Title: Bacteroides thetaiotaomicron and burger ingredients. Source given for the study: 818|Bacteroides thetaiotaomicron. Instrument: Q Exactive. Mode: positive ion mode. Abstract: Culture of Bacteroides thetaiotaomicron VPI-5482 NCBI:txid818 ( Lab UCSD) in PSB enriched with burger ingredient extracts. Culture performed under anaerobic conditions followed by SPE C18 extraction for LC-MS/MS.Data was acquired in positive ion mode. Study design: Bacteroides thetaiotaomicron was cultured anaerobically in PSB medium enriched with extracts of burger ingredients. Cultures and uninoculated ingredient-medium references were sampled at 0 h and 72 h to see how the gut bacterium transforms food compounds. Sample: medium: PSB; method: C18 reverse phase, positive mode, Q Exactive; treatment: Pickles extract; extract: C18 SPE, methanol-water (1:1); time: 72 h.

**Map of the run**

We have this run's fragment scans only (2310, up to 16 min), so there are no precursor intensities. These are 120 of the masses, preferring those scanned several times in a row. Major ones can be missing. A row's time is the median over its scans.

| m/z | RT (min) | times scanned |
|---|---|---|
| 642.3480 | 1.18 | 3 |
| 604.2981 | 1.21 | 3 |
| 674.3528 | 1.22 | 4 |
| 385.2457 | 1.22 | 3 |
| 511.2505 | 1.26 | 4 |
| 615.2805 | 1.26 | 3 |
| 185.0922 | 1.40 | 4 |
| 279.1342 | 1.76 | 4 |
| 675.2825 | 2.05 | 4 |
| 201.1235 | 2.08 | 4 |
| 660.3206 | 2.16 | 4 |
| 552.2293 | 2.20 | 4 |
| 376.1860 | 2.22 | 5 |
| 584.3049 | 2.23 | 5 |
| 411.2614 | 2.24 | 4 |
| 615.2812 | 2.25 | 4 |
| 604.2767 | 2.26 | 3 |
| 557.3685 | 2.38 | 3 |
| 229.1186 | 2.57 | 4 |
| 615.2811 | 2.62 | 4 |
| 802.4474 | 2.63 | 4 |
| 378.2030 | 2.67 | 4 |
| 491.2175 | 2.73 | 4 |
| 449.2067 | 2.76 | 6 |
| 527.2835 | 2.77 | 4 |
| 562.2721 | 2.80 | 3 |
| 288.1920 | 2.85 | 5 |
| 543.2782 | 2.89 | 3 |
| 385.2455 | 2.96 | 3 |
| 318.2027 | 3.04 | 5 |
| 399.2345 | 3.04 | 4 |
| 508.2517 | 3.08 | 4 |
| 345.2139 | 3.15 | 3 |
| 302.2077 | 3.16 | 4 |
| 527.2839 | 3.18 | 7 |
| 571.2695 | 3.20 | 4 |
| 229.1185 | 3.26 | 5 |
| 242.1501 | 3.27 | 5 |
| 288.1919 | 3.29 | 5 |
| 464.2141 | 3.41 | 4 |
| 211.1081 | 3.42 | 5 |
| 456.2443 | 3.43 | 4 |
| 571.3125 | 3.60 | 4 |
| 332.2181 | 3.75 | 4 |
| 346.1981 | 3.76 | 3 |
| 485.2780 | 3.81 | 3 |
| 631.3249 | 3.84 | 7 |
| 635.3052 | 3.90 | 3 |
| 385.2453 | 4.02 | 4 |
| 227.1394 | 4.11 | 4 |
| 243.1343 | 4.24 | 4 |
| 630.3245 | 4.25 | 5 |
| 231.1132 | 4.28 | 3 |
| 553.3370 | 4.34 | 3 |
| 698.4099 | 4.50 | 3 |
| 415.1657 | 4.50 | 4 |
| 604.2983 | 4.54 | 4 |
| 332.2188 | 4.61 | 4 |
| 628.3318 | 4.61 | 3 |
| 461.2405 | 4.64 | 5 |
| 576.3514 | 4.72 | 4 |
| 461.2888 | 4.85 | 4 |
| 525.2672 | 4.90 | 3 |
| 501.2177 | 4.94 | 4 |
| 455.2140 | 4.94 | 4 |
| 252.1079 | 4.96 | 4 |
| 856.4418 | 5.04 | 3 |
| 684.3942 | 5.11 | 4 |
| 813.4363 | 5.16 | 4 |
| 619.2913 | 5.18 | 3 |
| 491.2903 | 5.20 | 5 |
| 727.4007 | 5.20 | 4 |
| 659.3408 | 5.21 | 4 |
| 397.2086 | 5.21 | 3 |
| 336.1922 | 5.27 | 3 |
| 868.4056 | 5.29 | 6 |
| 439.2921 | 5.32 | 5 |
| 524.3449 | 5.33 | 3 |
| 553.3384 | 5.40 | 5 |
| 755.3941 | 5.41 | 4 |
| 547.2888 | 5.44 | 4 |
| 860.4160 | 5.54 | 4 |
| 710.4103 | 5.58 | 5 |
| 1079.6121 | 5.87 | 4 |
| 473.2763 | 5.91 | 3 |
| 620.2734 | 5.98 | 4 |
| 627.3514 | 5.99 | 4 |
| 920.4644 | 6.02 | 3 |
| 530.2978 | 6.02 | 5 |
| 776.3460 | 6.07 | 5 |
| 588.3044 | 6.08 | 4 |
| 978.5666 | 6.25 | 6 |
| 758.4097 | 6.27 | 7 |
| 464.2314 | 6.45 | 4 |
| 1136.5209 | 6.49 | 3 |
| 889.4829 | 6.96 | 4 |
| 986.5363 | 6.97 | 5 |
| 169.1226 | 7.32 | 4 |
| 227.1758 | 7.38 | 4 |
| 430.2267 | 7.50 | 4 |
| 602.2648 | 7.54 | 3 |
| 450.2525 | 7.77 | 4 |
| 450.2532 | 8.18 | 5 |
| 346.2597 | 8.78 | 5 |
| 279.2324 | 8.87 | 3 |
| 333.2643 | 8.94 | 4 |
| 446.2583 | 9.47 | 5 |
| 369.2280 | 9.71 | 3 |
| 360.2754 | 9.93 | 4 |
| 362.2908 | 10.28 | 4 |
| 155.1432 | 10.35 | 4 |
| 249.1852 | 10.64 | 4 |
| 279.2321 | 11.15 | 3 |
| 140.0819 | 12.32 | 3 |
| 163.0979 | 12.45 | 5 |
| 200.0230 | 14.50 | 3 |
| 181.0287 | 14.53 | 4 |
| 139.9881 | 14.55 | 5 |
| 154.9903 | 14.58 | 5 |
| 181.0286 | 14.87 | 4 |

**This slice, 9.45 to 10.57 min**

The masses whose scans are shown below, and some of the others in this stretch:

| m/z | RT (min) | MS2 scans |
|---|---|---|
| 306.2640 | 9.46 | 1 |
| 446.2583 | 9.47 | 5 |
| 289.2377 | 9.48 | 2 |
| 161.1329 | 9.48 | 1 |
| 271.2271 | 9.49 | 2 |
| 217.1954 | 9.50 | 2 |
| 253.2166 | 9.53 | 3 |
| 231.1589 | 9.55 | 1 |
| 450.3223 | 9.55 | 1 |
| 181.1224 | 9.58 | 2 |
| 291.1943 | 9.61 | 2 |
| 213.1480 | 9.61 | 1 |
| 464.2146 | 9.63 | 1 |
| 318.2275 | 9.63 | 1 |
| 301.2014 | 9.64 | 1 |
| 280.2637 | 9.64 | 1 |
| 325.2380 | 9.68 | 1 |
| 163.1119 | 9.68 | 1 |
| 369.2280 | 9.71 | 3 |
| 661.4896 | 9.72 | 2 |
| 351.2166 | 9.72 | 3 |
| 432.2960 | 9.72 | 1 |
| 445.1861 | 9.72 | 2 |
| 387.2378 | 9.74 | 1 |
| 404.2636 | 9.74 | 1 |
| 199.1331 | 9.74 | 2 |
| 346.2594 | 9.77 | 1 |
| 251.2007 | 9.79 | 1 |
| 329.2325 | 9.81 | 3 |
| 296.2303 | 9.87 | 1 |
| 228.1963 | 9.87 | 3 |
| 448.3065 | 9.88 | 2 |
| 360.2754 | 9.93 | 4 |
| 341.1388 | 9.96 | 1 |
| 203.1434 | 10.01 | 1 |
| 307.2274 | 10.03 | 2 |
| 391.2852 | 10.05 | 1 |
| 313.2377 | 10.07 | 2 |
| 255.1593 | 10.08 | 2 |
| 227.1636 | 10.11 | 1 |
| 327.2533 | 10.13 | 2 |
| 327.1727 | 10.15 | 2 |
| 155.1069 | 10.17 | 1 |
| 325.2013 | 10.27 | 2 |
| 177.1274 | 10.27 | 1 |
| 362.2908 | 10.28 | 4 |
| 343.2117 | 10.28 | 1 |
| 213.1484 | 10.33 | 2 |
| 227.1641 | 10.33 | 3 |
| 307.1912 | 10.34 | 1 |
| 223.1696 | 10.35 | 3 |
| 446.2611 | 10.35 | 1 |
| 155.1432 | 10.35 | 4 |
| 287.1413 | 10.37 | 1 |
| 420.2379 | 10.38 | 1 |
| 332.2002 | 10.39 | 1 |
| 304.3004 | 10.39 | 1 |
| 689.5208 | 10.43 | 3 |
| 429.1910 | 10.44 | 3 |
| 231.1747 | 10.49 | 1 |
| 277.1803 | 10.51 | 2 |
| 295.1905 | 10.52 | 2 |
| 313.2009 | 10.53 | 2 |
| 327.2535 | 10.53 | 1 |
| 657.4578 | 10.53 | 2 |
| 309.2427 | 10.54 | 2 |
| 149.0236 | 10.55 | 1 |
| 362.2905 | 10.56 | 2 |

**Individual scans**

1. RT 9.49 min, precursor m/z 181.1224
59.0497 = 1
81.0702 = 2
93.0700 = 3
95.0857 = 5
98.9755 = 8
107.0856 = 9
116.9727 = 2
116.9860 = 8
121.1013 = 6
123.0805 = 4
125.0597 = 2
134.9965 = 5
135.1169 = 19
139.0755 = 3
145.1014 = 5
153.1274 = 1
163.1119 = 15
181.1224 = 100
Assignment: Likely Dihydroactinidiolide, CC1(C)CCCC2(C)OC(=O)C=C12 (C11H16O2, [M+H]+).
Ranked candidates for C11H16O2 [M+H]+: Dihydroactinidiolide, CC1(C)CCCC2(C)OC(=O)C=C12 (0.81); not listed (0.19)
Annotated peaks: 59.0497: C3H7O+; 81.0702: C6H9+; 93.0700: C7H9+ (C4H8O2 lost); 95.0857: C7H11+ (C4H6O2 lost); 107.0856: C8H11+ (C3H6O2 lost); 121.1013: C9H13+ (C2H4O2 lost); 123.0805: C8H11O+ (C3H6O lost); 125.0597: C7H9O2+ (C4H8 lost); 135.1169: C10H15+ (CH2O2 lost); 139.0755: C8H11O2+ (C3H6 lost); 145.1014: C11H13+ (2 H2O lost); 153.1274: C10H17O+ (CO lost); 163.1119: C11H15O+ (H2O lost); 181.1224: C11H17O2+ precursor

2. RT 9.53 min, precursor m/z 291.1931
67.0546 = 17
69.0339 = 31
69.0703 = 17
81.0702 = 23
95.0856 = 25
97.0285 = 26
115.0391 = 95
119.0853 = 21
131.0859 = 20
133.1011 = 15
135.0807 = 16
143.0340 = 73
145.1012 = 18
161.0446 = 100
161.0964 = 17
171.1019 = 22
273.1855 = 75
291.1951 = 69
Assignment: Tentative composition C18H27O3+.
Annotated peaks: 67.0546: C5H7+; 69.0339: C4H5O+; 69.0703: C5H9+; 81.0702: C6H9+; 95.0856: C7H11+; 97.0285: C5H5O2+; 115.0391: C5H7O3+; 119.0853: C9H11+; 131.0859: C10H11+; 133.1011: C10H13+; 135.0807: C9H11O+; 145.1012: C11H13+; 161.0964: C11H13O+; 171.1019: C9H15O3+; 273.1855: C18H25O2+ (H2O lost); 291.1951: C18H27O3+ precursor

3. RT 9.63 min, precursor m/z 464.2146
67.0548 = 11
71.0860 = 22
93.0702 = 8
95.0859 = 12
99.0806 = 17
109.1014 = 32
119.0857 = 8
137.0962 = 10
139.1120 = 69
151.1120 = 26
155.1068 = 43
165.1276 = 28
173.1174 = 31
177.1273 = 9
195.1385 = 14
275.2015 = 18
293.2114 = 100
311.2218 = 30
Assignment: Low-mass fragments fit 173.1174 C9H17O3+, 165.1276 C11H17O+, 155.1068 C9H15O2+, 151.1120 C10H15O+, 139.1120 C9H15O+, 137.0962 C9H13O+, 119.0857 C9H11+, 109.1014 C8H13+, 99.0806 C6H11O+, 95.0859 C7H11+, 93.0702 C7H9+, 71.0860 C5H11+, 67.0548 C5H7+. Formula candidates: C20H34NO11+ 0.30. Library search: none.

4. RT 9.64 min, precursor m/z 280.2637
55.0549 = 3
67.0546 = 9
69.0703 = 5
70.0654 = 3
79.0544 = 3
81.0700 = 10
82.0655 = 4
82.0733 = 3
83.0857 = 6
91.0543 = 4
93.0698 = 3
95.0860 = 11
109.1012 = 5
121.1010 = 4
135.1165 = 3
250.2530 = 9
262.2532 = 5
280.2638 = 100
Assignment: Tentatively the lipid SPB 18:2;O2 (C18H35NO2, [M+H-H2O]+).
Annotated peaks: 55.0549: C4H7+; 67.0546: C5H7+; 69.0703: C5H9+; 70.0654: C4H8N+; 79.0544: C6H7+; 81.0700: C6H9+; 82.0655: C5H8N+; 83.0857: C6H11+; 91.0543: C7H7+; 93.0698: C7H9+; 95.0860: C7H11+; 109.1012: C8H13+; 121.1010: C9H13+; 135.1165: C10H15+; 250.2530: C17H32N+ (CH2O lost); 262.2532: C18H32N+ (H2O lost); 280.2638: C18H34NO+ precursor

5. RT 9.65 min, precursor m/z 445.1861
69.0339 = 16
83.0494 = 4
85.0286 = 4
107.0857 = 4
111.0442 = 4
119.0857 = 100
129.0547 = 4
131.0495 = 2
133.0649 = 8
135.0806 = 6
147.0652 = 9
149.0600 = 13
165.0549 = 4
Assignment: C24H29O8+; most likely C24H28O8 as [M+H]+. No structure assigned.
Annotated peaks: 69.0339: C4H5O+; 107.0857: C8H11+; 119.0857: C9H11+; 133.0649: C9H9O+; 135.0806: C9H11O+; 147.0652: C6H11O4+; 149.0600: C9H9O2+; 165.0549: C9H9O3+

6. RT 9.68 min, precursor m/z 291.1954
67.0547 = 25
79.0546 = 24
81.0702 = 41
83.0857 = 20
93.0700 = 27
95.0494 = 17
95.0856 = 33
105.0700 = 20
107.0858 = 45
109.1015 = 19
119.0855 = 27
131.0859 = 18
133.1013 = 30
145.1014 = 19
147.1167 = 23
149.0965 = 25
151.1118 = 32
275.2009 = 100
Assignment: Ion formula C18H27O3+; adduct and structure open.
Annotated peaks: 67.0547: C5H7+; 79.0546: C6H7+; 81.0702: C6H9+; 83.0857: C6H11+; 93.0700: C7H9+; 95.0494: C6H7O+; 95.0856: C7H11+; 105.0700: C8H9+; 107.0858: C8H11+; 109.1015: C8H13+; 119.0855: C9H11+; 131.0859: C10H11+; 133.1013: C10H13+; 145.1014: C11H13+; 147.1167: C11H15+; 149.0965: C10H13O+; 151.1118: C10H15O+

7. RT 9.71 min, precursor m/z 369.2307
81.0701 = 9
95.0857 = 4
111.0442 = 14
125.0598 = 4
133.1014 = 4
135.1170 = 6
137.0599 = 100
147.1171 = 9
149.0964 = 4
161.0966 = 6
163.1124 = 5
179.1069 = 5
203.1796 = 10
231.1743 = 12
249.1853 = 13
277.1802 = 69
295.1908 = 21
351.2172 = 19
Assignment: Low-mass fragments fit 147.1171 C11H15+, 135.1170 C10H15+, 111.0442 C6H7O2+, 81.0701 C6H9+. Formula candidates: C19H34N2O3P+ 0.19. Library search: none.

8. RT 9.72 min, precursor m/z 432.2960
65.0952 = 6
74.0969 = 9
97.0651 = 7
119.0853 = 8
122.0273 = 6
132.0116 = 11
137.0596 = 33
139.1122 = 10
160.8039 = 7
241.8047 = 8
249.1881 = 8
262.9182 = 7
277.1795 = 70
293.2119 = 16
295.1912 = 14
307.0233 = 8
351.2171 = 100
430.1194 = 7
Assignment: Low-mass fragments fit 139.1122 C9H15O+, 119.0853 C9H11+, 97.0651 C6H9O+, 74.0969 C4H12N+. Formula: undetermined. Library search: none.

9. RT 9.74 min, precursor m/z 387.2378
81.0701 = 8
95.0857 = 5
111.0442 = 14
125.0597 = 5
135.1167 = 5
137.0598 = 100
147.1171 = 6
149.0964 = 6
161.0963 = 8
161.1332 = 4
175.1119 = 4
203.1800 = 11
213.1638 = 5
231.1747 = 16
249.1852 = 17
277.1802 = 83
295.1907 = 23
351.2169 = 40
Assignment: C20H35O7+; most likely C20H34O7 as [M+H]+. No structure assigned.
Ranked candidates for C20H34O7 [M+H]+: CC1=C(C)C(O)(CCCCCCCCCCC(=O)OCC(O)CO)OC1=O (in silico) (0.15); not listed (0.85)
Annotated peaks: 81.0701: C6H9+; 95.0857: C7H11+; 111.0442: C6H7O2+; 125.0597: C7H9O2+; 135.1167: C10H15+; 137.0598: C8H9O2+; 147.1171: C11H15+; 149.0964: C10H13O+; 161.0963: C11H13O+; 203.1800: C15H23+; 249.1852: C16H25O2+; 277.1802: C17H25O3+; 295.1907: C17H27O4+ (C3H8O3 lost); 351.2169: C20H31O5+ (2 H2O lost)

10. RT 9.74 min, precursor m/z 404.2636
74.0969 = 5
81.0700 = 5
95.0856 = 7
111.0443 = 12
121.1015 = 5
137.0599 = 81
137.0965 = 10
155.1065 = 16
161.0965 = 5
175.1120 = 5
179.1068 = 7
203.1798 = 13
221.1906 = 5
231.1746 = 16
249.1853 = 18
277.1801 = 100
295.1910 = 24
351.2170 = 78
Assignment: Elutes with scan 9, and together they fit one molecule, C20H34O7, as [M+H]+ there and [M+NH4]+ here. So this ion is probably C20H38NO7+.
Annotated peaks: 81.0700: C6H9+; 95.0856: C7H11+; 111.0443: C6H7O2+; 121.1015: C9H13+; 137.0599: C8H9O2+; 137.0965: C9H13O+; 155.1065: C9H15O2+; 161.0965: C11H13O+; 175.1120: C12H15O+; 179.1068: C11H15O2+; 203.1798: C15H23+; 221.1906: C15H25O+; 277.1801: C17H25O3+; 295.1910: C17H27O4+; 351.2170: C20H31O5+ (2 H2O + NH3 lost)

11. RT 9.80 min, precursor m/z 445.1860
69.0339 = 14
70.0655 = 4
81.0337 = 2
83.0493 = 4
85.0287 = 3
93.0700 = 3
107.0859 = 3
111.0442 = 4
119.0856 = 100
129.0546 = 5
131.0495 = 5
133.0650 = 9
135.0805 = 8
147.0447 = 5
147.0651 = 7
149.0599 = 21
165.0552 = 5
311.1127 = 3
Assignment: C24H29O8+; most likely C24H28O8 as [M+H]+. No structure assigned.
Annotated peaks: 69.0339: C4H5O+; 119.0856: C9H11+; 129.0546: C6H9O3+; 131.0495: C9H7O+; 133.0650: C9H9O+; 135.0805: C9H11O+; 147.0447: C9H7O2+; 147.0651: C6H11O4+; 149.0599: C9H9O2+; 165.0552: C9H9O3+

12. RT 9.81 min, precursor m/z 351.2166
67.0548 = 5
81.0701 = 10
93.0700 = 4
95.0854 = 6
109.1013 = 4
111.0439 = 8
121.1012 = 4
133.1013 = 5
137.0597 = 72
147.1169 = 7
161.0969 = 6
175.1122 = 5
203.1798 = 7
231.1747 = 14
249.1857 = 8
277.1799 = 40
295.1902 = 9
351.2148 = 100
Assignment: Comes out with scan 9, and together they fit one molecule, C20H34O7, as [M+H]+ there and [M+H-2H2O]+ here. Without that clue: Formula candidates: C20H31O5+ 0.87. Assuming C20H31O5+: fragments: 295.1902 C17H27O4+, 277.1799 C17H25O3+, 249.1857 C16H25O2+, 231.1747 C16H23O+, 203.1798 C15H23+, 175.1122 C12H15O+, 161.0969 C11H13O+, 147.1169 C11H15+, 137.0597 C8H9O2+, 133.1013 C10H13+, 121.1012 C9H13+, 111.0439 C6H7O2+, 109.1013 C8H13+, 95.0854 C7H11+, 93.0700 C7H9+, 81.0701 C6H9+, 67.0548 C5H7+. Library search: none.

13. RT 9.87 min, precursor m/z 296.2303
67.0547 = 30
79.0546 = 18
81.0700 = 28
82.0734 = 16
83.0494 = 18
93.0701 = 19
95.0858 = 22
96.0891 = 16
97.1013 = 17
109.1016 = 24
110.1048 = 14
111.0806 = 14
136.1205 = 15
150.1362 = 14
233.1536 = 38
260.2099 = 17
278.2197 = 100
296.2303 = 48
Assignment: Ion formula C18H31O3+; adduct and structure open. The selected precursor is its M+1 isotope peak.

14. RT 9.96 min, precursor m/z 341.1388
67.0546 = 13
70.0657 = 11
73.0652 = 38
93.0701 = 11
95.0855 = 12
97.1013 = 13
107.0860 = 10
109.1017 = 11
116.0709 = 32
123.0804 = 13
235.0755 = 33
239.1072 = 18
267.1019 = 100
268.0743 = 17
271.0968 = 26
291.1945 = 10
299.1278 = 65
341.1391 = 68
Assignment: Precursor loses C2H2O to 299.1278. Low-mass fragments fit 123.0804 C8H11O+, 116.0709 C5H10NO2+, 109.1017 C8H13+, 107.0860 C8H11+, 97.1013 C7H13+, 95.0855 C7H11+, 93.0701 C7H9+, 73.0652 C4H9O+, 70.0657 C4H8N+, 67.0546 C5H7+. Formula: undetermined. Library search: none.

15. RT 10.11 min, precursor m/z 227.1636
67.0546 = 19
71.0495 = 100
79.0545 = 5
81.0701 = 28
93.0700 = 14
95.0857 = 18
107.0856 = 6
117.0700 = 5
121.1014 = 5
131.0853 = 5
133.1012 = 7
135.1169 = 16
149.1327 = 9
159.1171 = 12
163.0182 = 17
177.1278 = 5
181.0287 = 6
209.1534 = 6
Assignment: Tentatively the lipid FA 12:2;O methyl ester (C13H22O3, [M+H]+).
Annotated peaks: 67.0546: C5H7+; 71.0495: C4H7O+; 79.0545: C6H7+; 81.0701: C6H9+; 93.0700: C7H9+; 95.0857: C7H11+; 107.0856: C8H11+; 117.0700: C9H9+; 121.1014: C9H13+; 131.0853: C10H11+; 133.1012: C10H13+; 135.1169: C10H15+ (C3H8O3 lost); 149.1327: C11H17+ (C2H6O3 lost); 159.1171: C12H15+; 177.1278: C12H17O+; 209.1534: C13H21O2+ (H2O lost)

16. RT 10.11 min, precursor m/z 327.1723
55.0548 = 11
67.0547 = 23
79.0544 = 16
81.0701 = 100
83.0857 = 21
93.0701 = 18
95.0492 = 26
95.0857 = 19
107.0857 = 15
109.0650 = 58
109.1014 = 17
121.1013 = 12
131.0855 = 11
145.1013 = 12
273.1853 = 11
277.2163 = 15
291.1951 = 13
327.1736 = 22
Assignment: Formula candidates: C17H28O4P+ 0.51. Top candidate: [M+H]+ of C17H27O4P. Assuming C17H28O4P+: peaks explained: 145.1013 C11H13+, 131.0855 C10H11+, 121.1013 C9H13+, 109.1014 C8H13+, 109.0650 C7H9O+, 107.0857 C8H11+, 95.0857 C7H11+, 95.0492 C6H7O+, 93.0701 C7H9+, 83.0857 C6H11+, 81.0701 C6H9+, 79.0544 C6H7+, 67.0547 C5H7+, 55.0548 C4H7+. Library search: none.

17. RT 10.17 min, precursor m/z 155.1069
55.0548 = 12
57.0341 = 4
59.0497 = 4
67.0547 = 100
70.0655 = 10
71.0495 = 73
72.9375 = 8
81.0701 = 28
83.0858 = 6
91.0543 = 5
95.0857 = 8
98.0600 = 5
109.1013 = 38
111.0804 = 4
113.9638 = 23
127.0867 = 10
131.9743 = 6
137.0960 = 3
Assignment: Precursor loses CH2O2 to 109.1013. Low-mass fragments fit 127.0867 C6H11N2O+, 109.1013 C8H13+, 98.0600 C5H8NO+, 95.0857 C7H11+, 83.0858 C6H11+, 81.0701 C6H9+, 71.0495 C4H7O+, 67.0547 C5H7+, 55.0548 C4H7+. Formula: undetermined. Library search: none.

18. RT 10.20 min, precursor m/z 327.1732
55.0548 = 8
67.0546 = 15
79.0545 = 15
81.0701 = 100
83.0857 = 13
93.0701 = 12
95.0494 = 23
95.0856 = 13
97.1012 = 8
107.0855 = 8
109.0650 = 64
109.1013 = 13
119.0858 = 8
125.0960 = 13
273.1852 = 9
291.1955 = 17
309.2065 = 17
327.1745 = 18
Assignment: Precursor loses HCl to 291.1955. Low-mass fragments fit 125.0960 C8H13O+, 119.0858 C9H11+, 109.1013 C8H13+, 109.0650 C7H9O+, 107.0855 C8H11+, 97.1012 C7H13+, 95.0856 C7H11+, 95.0494 C6H7O+, 93.0701 C7H9+, 83.0857 C6H11+, 81.0701 C6H9+, 79.0545 C6H7+, 67.0546 C5H7+, 55.0548 C4H7+. Formula candidates: C17H28O4P+ 0.08. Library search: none.

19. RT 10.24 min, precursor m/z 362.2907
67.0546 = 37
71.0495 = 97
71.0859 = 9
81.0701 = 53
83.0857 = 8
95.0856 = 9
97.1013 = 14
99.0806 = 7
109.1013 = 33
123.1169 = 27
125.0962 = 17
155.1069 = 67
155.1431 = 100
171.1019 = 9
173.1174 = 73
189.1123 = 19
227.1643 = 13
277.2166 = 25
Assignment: Tentatively the lipid FA 19:1;O3 (C19H36O5, [M+NH4]+).
Annotated peaks: 67.0546: C5H7+; 71.0495: C4H7O+; 71.0859: C5H11+; 81.0701: C6H9+; 83.0857: C6H11+; 95.0856: C7H11+; 97.1013: C7H13+; 99.0806: C6H11O+; 109.1013: C8H13+; 123.1169: C9H15+; 125.0962: C8H13O+; 155.1069: C9H15O2+; 155.1431: C10H19O+; 171.1019: C9H15O3+; 173.1174: C9H17O3+; 189.1123: C9H17O4+; 277.2166: C18H29O2+

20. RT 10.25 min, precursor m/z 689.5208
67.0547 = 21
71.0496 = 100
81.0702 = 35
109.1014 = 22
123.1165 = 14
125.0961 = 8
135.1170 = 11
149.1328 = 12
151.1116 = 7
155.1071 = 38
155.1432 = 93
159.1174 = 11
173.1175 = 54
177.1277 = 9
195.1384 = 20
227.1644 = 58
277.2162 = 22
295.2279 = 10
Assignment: Tentative composition C38H73O10+.
Annotated peaks: 67.0547: C5H7+; 71.0496: C4H7O+; 81.0702: C6H9+; 109.1014: C8H13+; 123.1165: C9H15+; 125.0961: C8H13O+; 135.1170: C10H15+; 149.1328: C11H17+; 151.1116: C10H15O+; 155.1071: C9H15O2+; 155.1432: C10H19O+; 159.1174: C12H15+; 173.1175: C9H17O3+; 177.1277: C12H17O+; 195.1384: C12H19O2+; 227.1644: C13H23O3+; 277.2162: C18H29O2+; 295.2279: C18H31O3+

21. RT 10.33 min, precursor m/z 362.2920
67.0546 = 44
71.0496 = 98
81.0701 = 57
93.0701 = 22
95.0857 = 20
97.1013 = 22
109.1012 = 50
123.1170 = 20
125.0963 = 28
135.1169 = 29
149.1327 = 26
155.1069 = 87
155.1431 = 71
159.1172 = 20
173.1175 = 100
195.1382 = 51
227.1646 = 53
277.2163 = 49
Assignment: Tentatively the lipid FA 19:1;O3 (C19H36O5, [M+NH4]+).
Annotated peaks: 67.0546: C5H7+; 71.0496: C4H7O+; 81.0701: C6H9+; 93.0701: C7H9+; 95.0857: C7H11+; 97.1013: C7H13+; 109.1012: C8H13+; 123.1170: C9H15+; 125.0963: C8H13O+; 135.1169: C10H15+; 149.1327: C11H17+; 155.1069: C9H15O2+; 155.1431: C10H19O+; 159.1172: C12H15+; 173.1175: C9H17O3+; 195.1382: C12H19O2+; 277.2163: C18H29O2+

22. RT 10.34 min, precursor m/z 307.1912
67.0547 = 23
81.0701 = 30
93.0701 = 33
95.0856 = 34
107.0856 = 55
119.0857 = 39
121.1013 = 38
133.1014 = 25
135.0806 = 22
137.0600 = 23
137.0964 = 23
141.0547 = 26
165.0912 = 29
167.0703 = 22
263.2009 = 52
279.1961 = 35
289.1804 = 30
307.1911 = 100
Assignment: Ion formula C18H27O4+; adduct and structure open.
Annotated peaks: 67.0547: C5H7+; 81.0701: C6H9+; 93.0701: C7H9+; 95.0856: C7H11+; 107.0856: C8H11+; 119.0857: C9H11+; 121.1013: C9H13+; 133.1014: C10H13+; 135.0806: C9H11O+; 137.0600: C8H9O2+; 137.0964: C9H13O+; 141.0547: C7H9O3+; 165.0912: C10H13O2+; 167.0703: C9H11O3+; 263.2009: C17H27O2+ (CO2 lost); 279.1961: C17H27O3+ (CO lost); 289.1804: C18H25O3+ (H2O lost); 307.1911: C18H27O4+ precursor

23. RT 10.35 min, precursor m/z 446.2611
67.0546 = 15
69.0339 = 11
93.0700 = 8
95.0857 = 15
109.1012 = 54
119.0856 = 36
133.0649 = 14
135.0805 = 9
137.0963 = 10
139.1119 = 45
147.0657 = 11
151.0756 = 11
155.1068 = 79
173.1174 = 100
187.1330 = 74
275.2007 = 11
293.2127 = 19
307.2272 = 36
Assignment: Low-mass fragments fit 173.1174 C9H17O3+, 155.1068 C9H15O2+, 147.0657 C6H11O4+, 139.1119 C9H15O+, 137.0963 C9H13O+, 135.0805 C9H11O+, 119.0856 C9H11+, 109.1012 C8H13+, 95.0857 C7H11+, 93.0700 C7H9+, 69.0339 C4H5O+, 67.0546 C5H7+. Formula: undetermined. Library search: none.

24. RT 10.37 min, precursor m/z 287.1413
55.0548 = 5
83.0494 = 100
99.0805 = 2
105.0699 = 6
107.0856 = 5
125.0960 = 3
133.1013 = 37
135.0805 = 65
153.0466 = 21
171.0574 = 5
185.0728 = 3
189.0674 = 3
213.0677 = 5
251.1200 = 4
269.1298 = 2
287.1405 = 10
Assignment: Formula candidates: C14H24O4P+ 0.76; C15H24ClO3+ 0.17. Top candidate: [M+H]+ of C14H23O4P. Assuming C14H24O4P+: peaks explained: 213.0677 C10H14O3P+, 135.0805 C9H11O+, 133.1013 C10H13+, 107.0856 C8H11+, 105.0699 C8H9+, 83.0494 C5H7O+, 55.0548 C4H7+. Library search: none.

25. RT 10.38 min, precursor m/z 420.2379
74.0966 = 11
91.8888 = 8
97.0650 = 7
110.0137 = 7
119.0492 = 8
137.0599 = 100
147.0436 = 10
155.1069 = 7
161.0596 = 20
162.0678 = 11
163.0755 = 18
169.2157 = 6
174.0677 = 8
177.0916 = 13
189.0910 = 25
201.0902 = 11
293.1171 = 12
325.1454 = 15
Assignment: C23H34NO6+; most likely C23H30O6 as [M+NH4]+. No structure assigned.
Annotated peaks: 97.0650: C6H9O+; 119.0492: C8H7O+; 137.0599: C8H9O2+; 147.0436: C9H7O2+; 155.1069: C9H15O2+; 161.0596: C10H9O2+; 162.0678: C10H10O2+•; 163.0755: C10H11O2+; 177.0916: C11H13O2+; 189.0910: C12H13O2+

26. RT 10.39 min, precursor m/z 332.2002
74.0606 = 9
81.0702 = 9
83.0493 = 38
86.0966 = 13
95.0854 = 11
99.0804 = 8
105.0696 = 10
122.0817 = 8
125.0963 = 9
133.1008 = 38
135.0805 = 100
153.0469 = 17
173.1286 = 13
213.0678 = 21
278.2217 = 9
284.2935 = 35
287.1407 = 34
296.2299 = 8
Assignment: Low-mass fragments fit 173.1286 C8H17N2O2+, 135.0805 C9H11O+, 133.1008 C10H13+, 125.0963 C8H13O+, 122.0817 C4H12NO3+, 105.0696 C8H9+, 99.0804 C6H11O+, 95.0854 C7H11+, 86.0966 C5H12N+, 83.0493 C5H7O+, 81.0702 C6H9+, 74.0606 C3H8NO+. Formula: undetermined. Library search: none.

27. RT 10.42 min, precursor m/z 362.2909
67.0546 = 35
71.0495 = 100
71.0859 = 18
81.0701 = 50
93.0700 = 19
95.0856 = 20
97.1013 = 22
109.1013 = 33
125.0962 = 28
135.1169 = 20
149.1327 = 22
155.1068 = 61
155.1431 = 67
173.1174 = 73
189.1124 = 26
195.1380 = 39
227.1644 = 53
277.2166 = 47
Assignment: Tentatively the lipid FA 19:1;O3 (C19H36O5, [M+NH4]+).
Annotated peaks: 67.0546: C5H7+; 71.0495: C4H7O+; 71.0859: C5H11+; 81.0701: C6H9+; 93.0700: C7H9+; 95.0856: C7H11+; 97.1013: C7H13+; 109.1013: C8H13+; 125.0962: C8H13O+; 135.1169: C10H15+; 149.1327: C11H17+; 155.1068: C9H15O2+; 155.1431: C10H19O+; 173.1174: C9H17O3+; 189.1124: C9H17O4+; 195.1380: C12H19O2+; 277.2166: C18H29O2+

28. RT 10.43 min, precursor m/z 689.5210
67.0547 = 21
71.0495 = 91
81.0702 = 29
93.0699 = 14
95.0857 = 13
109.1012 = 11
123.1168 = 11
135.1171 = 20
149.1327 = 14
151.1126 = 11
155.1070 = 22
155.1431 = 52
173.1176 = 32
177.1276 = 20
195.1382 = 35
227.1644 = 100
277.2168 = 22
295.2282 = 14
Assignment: Tentative composition C38H73O10+.
Annotated peaks: 67.0547: C5H7+; 71.0495: C4H7O+; 81.0702: C6H9+; 93.0699: C7H9+; 95.0857: C7H11+; 109.1012: C8H13+; 123.1168: C9H15+; 135.1171: C10H15+; 149.1327: C11H17+; 151.1126: C10H15O+; 155.1070: C9H15O2+; 155.1431: C10H19O+; 173.1176: C9H17O3+; 177.1276: C12H17O+; 195.1382: C12H19O2+; 227.1644: C13H23O3+; 277.2168: C18H29O2+; 295.2282: C18H31O3+

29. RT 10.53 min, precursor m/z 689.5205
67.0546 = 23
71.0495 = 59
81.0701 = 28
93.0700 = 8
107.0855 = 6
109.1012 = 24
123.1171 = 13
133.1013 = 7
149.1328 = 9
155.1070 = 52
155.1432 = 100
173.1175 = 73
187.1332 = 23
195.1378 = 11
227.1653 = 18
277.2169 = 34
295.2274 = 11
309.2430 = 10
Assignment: Tentative composition C38H73O10+.
Annotated peaks: 67.0546: C5H7+; 71.0495: C4H7O+; 81.0701: C6H9+; 93.0700: C7H9+; 107.0855: C8H11+; 109.1012: C8H13+; 123.1171: C9H15+; 133.1013: C10H13+; 149.1328: C11H17+; 155.1070: C9H15O2+; 155.1432: C10H19O+; 173.1175: C9H17O3+; 187.1332: C10H19O3+; 195.1378: C12H19O2+; 227.1653: C13H23O3+; 277.2169: C18H29O2+; 295.2274: C18H31O3+; 309.2430: C19H33O3+

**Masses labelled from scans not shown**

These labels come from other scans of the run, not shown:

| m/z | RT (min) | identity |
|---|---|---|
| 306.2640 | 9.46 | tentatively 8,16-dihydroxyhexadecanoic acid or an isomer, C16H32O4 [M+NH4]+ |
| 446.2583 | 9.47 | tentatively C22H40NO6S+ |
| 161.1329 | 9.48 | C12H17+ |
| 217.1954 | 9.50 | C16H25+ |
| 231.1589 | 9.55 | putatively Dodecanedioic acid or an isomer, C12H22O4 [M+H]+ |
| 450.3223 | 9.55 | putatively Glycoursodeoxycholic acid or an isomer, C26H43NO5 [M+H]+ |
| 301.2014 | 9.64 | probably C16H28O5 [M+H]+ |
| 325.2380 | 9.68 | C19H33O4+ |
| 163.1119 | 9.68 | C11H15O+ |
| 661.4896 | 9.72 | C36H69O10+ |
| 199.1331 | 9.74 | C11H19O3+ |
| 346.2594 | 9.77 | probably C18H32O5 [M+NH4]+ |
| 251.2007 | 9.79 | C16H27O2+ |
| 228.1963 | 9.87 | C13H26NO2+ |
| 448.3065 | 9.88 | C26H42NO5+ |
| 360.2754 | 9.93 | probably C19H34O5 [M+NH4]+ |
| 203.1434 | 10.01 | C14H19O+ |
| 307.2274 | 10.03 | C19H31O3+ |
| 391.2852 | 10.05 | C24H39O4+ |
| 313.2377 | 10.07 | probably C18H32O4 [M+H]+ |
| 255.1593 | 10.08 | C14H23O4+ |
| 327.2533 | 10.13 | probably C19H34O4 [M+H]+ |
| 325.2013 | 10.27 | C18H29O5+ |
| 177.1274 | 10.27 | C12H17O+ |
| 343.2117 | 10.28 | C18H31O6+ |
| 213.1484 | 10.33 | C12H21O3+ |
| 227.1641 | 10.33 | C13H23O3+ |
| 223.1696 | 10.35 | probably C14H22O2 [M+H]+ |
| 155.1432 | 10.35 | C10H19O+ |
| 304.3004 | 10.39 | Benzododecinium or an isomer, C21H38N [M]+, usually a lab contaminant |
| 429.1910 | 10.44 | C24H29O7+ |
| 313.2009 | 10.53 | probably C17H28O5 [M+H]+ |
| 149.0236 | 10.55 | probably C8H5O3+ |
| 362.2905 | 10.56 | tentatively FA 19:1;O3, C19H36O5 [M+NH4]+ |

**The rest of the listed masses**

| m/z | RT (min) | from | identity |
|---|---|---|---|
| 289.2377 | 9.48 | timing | probably [M+H]+ of the molecule that gives 306.2640 (tentatively 8,16-dihydroxyhexadecanoic acid or an isomer) |
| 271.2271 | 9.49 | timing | probably [M+H-H2O]+ of the molecule that gives 306.2640 (tentatively 8,16-dihydroxyhexadecanoic acid or an isomer) |
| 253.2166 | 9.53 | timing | probably [M+H-2H2O]+ of the molecule that gives 306.2640 (tentatively 8,16-dihydroxyhexadecanoic acid or an isomer) |
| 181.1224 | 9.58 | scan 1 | likely Dihydroactinidiolide, C11H16O2 [M+H]+ |
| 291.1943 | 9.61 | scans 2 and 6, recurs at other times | tentatively C18H27O3+ (perhaps background, or a peak's tail) |
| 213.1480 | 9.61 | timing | probably [M+H-H2O]+ of the molecule that gives 231.1589 (putatively Dodecanedioic acid or an isomer) |
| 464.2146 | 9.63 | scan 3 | unknown |
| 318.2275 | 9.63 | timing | probably [M+NH4]+ of the molecule that gives 301.2014 (C16H28O5) |
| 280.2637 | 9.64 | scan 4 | tentatively SPB 18:2;O2, C18H35NO2 [M+H-H2O]+ |
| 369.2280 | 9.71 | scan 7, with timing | probably [M+H-H2O]+ of the molecule that gives 387.2378 (C20H34O7) |
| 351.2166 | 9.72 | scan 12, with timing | probably [M+H-2H2O]+ of the molecule that gives 387.2378 (C20H34O7) |
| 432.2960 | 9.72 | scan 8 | unknown |
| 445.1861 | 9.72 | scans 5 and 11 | probably C24H28O8 [M+H]+ |
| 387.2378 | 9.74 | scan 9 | probably C20H34O7 [M+H]+ |
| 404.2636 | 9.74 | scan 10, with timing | probably [M+NH4]+ of the molecule that gives 387.2378 (C20H34O7) |
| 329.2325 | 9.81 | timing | probably [M+H]+ of the molecule that gives 346.2594 (C18H32O5) |
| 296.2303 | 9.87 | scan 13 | perhaps an isotope peak of C18H31O3+ |
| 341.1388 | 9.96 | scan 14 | unknown |
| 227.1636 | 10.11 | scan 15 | tentatively FA 12:2;O methyl ester, C13H22O3 [M+H]+ |
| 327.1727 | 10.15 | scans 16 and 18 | unknown |
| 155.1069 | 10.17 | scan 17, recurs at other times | unknown (perhaps background, or a peak's tail) |
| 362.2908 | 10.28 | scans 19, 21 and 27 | tentatively FA 19:1;O3, C19H36O5 [M+NH4]+ |
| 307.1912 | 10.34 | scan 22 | C18H27O4+ |
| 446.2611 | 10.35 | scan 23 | unknown |
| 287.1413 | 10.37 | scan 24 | unknown |
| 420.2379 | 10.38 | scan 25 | probably C23H30O6 [M+NH4]+ |
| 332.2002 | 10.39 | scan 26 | unknown |
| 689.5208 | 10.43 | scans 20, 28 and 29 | tentatively C38H73O10+ |
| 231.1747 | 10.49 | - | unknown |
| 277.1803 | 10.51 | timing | probably [M+H-2H2O]+ of the molecule that gives 313.2009 (C17H28O5) |
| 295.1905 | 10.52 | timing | probably [M+H-H2O]+ of the molecule that gives 313.2009 (C17H28O5) |
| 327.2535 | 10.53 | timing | probably [M+H-H2O]+ of the molecule that gives 362.2905 (tentatively FA 19:1;O3) |
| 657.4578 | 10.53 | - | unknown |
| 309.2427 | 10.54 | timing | probably [M+H-2H2O]+ of the molecule that gives 362.2905 (tentatively FA 19:1;O3) |

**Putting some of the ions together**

- At 9.46 min, 4 masses probably come from one molecule, tentatively 8,16-dihydroxyhexadecanoic acid or an isomer (C16H32O4): 306.2640 [M+NH4]+, 289.2377 [M+H]+, 271.2271 [M+H-H2O]+ and 253.2166 [M+H-2H2O]+.
- At 9.55 min, 2 masses probably come from one molecule, putatively Dodecanedioic acid or an isomer (C12H22O4): 231.1589 [M+H]+ and 213.1480 [M+H-H2O]+.
- At 9.64 min, 2 masses probably come from one molecule, C16H28O5: 301.2014 [M+H]+ and 318.2275 [M+NH4]+.
- At 9.74 min, 4 masses probably come from one molecule, C20H34O7: 387.2378 [M+H]+, 404.2636 [M+NH4]+, 369.2280 [M+H-H2O]+ and 351.2166 [M+H-2H2O]+.
- At 9.77 min, 2 masses probably come from one molecule, C18H32O5: 346.2594 [M+NH4]+ and 329.2325 [M+H]+.
- At 10.53 min, 3 masses probably come from one molecule, C17H28O5: 313.2009 [M+H]+, 295.1905 [M+H-H2O]+ and 277.1803 [M+H-2H2O]+.
- At 10.56 min, 3 masses probably come from one molecule, tentatively FA 19:1;O3 (C19H36O5): 362.2905 [M+NH4]+, 327.2535 [M+H-H2O]+ and 309.2427 [M+H-2H2O]+.